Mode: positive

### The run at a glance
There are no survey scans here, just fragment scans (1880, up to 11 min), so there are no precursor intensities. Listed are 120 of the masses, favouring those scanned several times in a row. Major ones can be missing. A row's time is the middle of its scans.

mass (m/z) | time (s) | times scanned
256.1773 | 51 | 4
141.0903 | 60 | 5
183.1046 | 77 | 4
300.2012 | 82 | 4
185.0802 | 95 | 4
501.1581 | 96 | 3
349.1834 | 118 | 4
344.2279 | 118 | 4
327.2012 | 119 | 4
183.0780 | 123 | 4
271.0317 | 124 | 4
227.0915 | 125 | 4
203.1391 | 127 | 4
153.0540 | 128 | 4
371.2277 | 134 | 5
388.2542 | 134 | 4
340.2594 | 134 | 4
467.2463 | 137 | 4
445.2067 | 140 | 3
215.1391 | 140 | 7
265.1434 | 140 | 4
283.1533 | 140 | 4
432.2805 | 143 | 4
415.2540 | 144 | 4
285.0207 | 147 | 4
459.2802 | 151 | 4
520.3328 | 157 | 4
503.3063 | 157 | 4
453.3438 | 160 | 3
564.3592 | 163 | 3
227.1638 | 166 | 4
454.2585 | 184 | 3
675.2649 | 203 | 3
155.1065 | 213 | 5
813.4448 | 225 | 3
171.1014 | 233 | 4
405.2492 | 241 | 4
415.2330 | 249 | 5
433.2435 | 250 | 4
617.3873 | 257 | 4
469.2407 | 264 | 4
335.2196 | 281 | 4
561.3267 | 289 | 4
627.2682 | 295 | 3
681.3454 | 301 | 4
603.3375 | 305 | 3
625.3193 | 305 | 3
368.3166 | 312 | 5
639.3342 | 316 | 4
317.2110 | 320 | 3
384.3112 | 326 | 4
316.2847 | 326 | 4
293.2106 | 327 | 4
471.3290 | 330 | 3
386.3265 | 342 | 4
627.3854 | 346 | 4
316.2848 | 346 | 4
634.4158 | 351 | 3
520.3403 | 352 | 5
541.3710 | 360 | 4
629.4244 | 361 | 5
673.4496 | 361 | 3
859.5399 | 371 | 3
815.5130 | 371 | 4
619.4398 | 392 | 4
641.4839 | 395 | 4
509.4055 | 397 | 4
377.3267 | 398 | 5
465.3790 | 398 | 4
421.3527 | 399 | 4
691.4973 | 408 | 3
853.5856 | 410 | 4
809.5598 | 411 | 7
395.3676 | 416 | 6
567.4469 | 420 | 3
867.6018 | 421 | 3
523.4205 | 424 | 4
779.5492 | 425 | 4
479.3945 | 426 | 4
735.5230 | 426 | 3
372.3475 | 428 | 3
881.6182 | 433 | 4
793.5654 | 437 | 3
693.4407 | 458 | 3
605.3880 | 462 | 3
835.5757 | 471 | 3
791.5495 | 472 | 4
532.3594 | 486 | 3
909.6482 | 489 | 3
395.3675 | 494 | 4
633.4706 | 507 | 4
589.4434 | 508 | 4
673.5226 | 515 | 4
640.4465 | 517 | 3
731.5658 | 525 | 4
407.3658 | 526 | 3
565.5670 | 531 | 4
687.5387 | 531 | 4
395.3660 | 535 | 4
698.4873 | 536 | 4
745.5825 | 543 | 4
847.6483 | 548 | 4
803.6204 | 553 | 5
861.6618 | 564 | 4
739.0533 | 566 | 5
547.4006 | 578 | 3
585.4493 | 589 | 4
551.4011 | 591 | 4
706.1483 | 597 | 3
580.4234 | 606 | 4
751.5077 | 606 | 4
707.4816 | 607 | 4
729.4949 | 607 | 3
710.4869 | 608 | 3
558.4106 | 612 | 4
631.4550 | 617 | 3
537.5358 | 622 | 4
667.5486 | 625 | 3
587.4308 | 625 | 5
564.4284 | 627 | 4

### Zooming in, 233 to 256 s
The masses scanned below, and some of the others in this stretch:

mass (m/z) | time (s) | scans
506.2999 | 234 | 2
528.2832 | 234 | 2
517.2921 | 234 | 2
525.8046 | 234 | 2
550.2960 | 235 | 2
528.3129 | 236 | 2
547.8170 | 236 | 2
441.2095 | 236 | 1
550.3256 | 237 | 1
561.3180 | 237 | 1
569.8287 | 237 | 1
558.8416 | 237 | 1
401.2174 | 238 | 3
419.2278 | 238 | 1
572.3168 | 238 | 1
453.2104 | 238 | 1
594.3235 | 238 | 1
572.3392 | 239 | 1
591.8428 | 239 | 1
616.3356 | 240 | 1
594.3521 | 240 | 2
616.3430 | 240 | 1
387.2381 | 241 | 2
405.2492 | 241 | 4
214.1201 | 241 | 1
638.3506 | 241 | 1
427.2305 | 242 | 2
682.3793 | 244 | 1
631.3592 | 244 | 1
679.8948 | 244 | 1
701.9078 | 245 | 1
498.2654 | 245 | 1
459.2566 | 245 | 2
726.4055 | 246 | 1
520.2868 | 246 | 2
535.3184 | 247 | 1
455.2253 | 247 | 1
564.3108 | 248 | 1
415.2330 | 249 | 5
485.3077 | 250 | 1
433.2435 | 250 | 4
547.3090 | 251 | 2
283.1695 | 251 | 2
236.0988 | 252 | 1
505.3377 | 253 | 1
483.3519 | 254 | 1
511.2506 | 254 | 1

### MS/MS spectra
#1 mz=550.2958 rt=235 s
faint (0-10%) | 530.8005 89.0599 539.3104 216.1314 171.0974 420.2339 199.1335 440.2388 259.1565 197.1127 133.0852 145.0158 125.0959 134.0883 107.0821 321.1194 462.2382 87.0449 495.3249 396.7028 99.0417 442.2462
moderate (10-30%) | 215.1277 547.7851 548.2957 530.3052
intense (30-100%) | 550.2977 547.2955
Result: Low-mass fragments fit 125.0959 C8H13O+, 89.0599 C4H9O2+. Often a marker: 89.0599 (polyethylene glycol unit); isomers are possible.

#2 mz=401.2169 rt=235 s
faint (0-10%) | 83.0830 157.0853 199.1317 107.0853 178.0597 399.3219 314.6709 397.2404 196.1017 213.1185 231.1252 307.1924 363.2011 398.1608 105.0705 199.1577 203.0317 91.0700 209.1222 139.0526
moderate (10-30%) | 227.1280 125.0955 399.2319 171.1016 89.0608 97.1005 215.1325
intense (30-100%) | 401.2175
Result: C20H33O8+; most likely C20H32O8 as [M+H]+. No structure assigned.

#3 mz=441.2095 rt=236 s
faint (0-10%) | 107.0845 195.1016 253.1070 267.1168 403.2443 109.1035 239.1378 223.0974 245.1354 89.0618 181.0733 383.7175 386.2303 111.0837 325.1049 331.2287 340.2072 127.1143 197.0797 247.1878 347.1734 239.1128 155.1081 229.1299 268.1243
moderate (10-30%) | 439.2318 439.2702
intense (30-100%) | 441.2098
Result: Ion formula probably C21H30N4NaO5+. Another ion of the same compound would help confirm this.

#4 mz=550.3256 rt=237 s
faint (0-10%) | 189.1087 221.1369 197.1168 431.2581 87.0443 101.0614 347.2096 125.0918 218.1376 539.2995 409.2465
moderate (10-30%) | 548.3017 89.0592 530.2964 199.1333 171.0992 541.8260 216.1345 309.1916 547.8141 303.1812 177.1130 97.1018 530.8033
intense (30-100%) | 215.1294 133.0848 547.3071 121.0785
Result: Low-mass fragments fit 89.0592 C4H9O2+, 87.0443 C4H7O2+. Often a marker: 89.0592 (polyethylene glycol unit); isomers are possible.

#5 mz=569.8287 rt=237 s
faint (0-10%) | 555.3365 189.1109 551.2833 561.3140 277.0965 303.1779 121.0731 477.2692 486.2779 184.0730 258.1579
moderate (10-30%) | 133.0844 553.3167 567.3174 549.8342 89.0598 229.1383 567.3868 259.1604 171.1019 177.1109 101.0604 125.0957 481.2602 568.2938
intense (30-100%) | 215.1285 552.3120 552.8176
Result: Low-mass fragments fit 171.1019 C9H15O3+, 125.0957 C8H13O+, 89.0598 C4H9O2+. Often a marker: 89.0598 (polyethylene glycol unit); isomers are possible.

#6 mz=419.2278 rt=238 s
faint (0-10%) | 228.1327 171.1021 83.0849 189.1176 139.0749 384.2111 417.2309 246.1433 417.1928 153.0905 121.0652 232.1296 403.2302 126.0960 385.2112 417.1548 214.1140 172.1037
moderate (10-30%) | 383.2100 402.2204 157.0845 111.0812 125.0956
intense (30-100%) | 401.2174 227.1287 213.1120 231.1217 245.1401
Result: Ion formula probably C21H31N4O5+. This scan alone may not settle the call.
Fragment ions: 401.2174 C21H29N4O4+ (H2O lost); 245.1401 C13H17N4O+; 231.1217 C11H19O5+; 227.1287 C13H15N4+; 213.1120 C11H17O4+; 171.1021 C9H15O3+; 139.0749 C8H11O2+; 125.0956 C8H13O+; 111.0812 C7H11O+; 83.0849 C6H11+

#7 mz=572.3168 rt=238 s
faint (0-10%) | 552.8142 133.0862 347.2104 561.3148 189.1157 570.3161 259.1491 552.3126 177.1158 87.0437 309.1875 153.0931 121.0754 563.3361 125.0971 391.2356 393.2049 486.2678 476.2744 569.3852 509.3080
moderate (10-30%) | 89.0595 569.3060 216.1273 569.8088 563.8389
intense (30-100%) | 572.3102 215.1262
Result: Low-mass fragments fit 133.0862 C6H13O3+, 89.0595 C4H9O2+, 87.0437 C4H7O2+. Often a marker: 133.0862 (polyethylene glycol unit), 89.0595 (polyethylene glycol unit); isomers are possible.

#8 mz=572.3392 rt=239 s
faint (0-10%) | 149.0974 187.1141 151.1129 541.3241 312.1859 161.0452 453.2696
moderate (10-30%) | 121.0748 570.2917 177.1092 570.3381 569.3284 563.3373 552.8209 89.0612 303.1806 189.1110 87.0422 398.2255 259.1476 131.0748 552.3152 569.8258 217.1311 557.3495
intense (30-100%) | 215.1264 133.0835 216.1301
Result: Ion formula probably C24H50N3O12+.

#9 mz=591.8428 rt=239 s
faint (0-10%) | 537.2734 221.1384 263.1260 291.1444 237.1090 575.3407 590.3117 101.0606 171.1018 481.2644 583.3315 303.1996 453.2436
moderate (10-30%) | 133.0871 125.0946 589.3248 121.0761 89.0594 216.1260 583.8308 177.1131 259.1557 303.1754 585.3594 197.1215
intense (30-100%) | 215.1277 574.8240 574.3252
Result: Low-mass fragments fit 171.1018 C9H15O3+, 121.0761 C7H9N2+, 89.0594 C4H9O2+. Often a marker: 89.0594 (polyethylene glycol unit); isomers are possible.

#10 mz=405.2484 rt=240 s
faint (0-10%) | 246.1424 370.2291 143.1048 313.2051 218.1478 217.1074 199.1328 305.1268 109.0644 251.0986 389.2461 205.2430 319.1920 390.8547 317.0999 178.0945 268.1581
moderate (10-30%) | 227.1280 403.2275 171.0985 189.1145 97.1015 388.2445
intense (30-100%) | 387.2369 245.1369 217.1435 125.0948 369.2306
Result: Ion formula probably C20H37O8+.
Fragment ions: 387.2369 C20H35O7+ (H2O lost); 227.1280 C12H19O4+; 217.1435 C11H21O4+; 217.1074 C10H17O5+; 97.1015 C7H13+

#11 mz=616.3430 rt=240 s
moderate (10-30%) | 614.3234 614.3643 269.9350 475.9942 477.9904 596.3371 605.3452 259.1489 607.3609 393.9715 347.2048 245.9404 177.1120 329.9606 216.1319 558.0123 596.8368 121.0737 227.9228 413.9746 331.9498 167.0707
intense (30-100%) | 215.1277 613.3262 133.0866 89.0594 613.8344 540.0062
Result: Losses from the precursor: HF to 596.3371. Low-mass fragments fit 89.0594 C4H9O2+. Often a marker: 89.0594 (polyethylene glycol unit); isomers are possible.

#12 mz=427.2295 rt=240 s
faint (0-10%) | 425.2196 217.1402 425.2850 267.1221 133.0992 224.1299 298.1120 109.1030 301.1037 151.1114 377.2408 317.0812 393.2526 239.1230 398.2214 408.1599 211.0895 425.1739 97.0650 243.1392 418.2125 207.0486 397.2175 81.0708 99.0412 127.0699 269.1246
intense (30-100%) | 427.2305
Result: Ion formula probably C20H36NaO8+. This scan alone may not settle the call.

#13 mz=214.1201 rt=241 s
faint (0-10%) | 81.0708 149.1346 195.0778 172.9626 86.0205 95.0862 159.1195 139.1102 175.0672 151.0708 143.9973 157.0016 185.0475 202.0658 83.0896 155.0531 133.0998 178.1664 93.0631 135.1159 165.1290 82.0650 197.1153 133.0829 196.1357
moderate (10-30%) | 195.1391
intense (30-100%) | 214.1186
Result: The ion is C12H17NNaO+. Another ion of the same compound would help confirm this.

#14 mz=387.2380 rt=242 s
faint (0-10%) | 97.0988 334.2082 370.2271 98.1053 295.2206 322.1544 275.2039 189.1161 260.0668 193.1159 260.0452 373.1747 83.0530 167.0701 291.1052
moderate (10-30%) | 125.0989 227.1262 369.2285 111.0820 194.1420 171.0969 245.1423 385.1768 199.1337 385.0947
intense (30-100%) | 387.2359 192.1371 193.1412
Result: The ion is C20H35O7+. This scan alone may not settle the call.

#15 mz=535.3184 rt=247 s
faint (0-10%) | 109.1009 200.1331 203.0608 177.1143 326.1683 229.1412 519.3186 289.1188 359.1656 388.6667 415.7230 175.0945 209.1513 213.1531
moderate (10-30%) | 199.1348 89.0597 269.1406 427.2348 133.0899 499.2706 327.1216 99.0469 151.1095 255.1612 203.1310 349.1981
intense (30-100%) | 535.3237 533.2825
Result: Low-mass fragments fit 109.1009 C8H13+, 89.0597 C4H9O2+. Often a marker: 89.0597 (polyethylene glycol unit); isomers are possible.

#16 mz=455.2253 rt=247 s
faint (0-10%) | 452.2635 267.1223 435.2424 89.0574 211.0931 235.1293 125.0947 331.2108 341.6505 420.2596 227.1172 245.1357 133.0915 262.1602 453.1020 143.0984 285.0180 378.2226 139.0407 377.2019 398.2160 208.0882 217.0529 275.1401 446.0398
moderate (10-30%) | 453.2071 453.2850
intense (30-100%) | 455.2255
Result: Ion formula probably C21H36NaO9+. This scan alone may not settle the call.

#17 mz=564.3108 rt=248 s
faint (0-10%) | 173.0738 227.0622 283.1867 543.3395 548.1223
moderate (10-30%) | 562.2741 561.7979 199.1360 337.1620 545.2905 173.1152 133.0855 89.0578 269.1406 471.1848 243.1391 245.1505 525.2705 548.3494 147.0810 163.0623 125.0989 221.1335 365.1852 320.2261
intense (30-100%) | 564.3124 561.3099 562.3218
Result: Low-mass fragments fit 133.0855 C6H13O3+. Often a marker: 133.0855 (polyethylene glycol unit); isomers are possible.

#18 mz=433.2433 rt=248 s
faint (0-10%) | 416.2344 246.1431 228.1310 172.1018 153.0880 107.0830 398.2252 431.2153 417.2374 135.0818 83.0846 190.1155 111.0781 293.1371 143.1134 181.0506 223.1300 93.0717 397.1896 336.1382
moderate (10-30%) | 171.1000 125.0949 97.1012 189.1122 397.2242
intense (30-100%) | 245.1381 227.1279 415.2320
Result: Ion formula probably C21H37O9+. This scan alone may not settle the call.
Fragment ions: 415.2320 C21H35O8+ (H2O lost); 245.1381 C12H21O5+; 227.1279 C12H19O4+; 189.1122 C9H17O4+; 97.1012 C7H13+

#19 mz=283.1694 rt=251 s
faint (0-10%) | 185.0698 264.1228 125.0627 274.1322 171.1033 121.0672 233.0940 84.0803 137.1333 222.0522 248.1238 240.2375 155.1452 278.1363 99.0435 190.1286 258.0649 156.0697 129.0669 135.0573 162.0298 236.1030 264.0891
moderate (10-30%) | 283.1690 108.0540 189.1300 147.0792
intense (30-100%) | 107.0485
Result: Ion formula probably C19H23O2+.
Fragment ions: 283.1690 precursor; 137.1333 C10H17+; 107.0485 C7H7O+; 99.0435 C5H7O2+

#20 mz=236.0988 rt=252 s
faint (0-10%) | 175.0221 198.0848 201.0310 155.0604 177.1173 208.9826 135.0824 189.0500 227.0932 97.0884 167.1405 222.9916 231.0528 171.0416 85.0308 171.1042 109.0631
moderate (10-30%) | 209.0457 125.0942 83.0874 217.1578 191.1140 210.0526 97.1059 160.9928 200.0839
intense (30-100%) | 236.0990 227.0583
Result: Unknown.

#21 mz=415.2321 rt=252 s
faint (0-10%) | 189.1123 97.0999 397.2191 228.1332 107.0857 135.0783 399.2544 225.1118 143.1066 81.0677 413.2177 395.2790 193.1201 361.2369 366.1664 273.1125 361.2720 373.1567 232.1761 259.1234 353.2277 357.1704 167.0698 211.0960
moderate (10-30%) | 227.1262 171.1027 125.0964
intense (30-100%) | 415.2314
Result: Ion formula probably C21H35O8+. Another ion of the same compound would help confirm this.

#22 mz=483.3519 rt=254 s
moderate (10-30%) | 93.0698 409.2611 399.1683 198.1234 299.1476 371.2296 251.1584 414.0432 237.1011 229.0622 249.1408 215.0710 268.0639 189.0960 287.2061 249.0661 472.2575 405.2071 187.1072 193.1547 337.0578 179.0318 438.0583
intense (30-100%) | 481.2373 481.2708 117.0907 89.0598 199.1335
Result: The ion is C24H51O9+. This scan alone may not settle the call. Some main peaks are unassigned, so the spectrum may be mixed.

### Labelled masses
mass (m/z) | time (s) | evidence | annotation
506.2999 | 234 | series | probably an ethoxylated polymer, one of a series with steps of C2H4O
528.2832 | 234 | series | probably an ethoxylated polymer, one of a series with steps of C2H4O
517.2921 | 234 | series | probably an ethoxylated polymer, one of a series with steps of C2H4O
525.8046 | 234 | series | probably an ethoxylated polymer, one of a series with steps of C2H4O
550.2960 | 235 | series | probably an ethoxylated polymer, one of a series with steps of C2H4O
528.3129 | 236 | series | probably an ethoxylated polymer, one of a series with steps of C2H4O
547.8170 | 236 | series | probably an ethoxylated polymer, one of a series with steps of C2H4O
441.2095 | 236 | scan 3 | tentatively C21H30N4NaO5+
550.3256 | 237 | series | probably an ethoxylated polymer, one of a series with steps of C2H4O
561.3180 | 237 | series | probably an ethoxylated polymer, one of a series with steps of C2H4O
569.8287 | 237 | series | probably an ethoxylated polymer, one of a series with steps of C2H4O
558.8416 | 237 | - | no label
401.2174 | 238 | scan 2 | probably C20H32O8 [M+H]+
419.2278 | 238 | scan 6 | tentatively C21H31N4O5+
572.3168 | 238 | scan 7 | no label
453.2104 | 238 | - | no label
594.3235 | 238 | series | probably an ethoxylated polymer, one of a series with steps of C2H4O
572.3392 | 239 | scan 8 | tentatively C24H50N3O12+
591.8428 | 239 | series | probably an ethoxylated polymer, one of a series with steps of C2H4O
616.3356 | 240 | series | probably an ethoxylated polymer, one of a series with steps of C2H4O
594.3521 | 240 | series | probably an ethoxylated polymer, one of a series with steps of C2H4O
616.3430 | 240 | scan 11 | no label
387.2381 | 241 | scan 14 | probably C20H35O7+
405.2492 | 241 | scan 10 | tentatively C20H37O8+
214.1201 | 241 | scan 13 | probably C12H17NNaO+
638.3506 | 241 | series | probably an ethoxylated polymer, one of a series with steps of C2H4O
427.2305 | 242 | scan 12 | tentatively C20H36NaO8+
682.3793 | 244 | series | probably an ethoxylated polymer, one of a series with steps of C2H4O
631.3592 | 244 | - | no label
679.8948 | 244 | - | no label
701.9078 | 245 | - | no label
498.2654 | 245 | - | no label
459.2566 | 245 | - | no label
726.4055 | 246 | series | probably an ethoxylated polymer, one of a series with steps of C2H4O
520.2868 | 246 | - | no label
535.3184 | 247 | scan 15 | no label
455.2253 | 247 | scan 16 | tentatively C21H36NaO9+
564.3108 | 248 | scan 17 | no label
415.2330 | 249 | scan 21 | tentatively C21H35O8+
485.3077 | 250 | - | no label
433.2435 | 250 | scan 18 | tentatively C21H37O9+
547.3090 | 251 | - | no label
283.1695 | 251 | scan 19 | tentatively C19H23O2+
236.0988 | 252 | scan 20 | no label
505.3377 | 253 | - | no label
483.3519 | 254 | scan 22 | probably C24H51O9+ (the spectrum may be mixed)
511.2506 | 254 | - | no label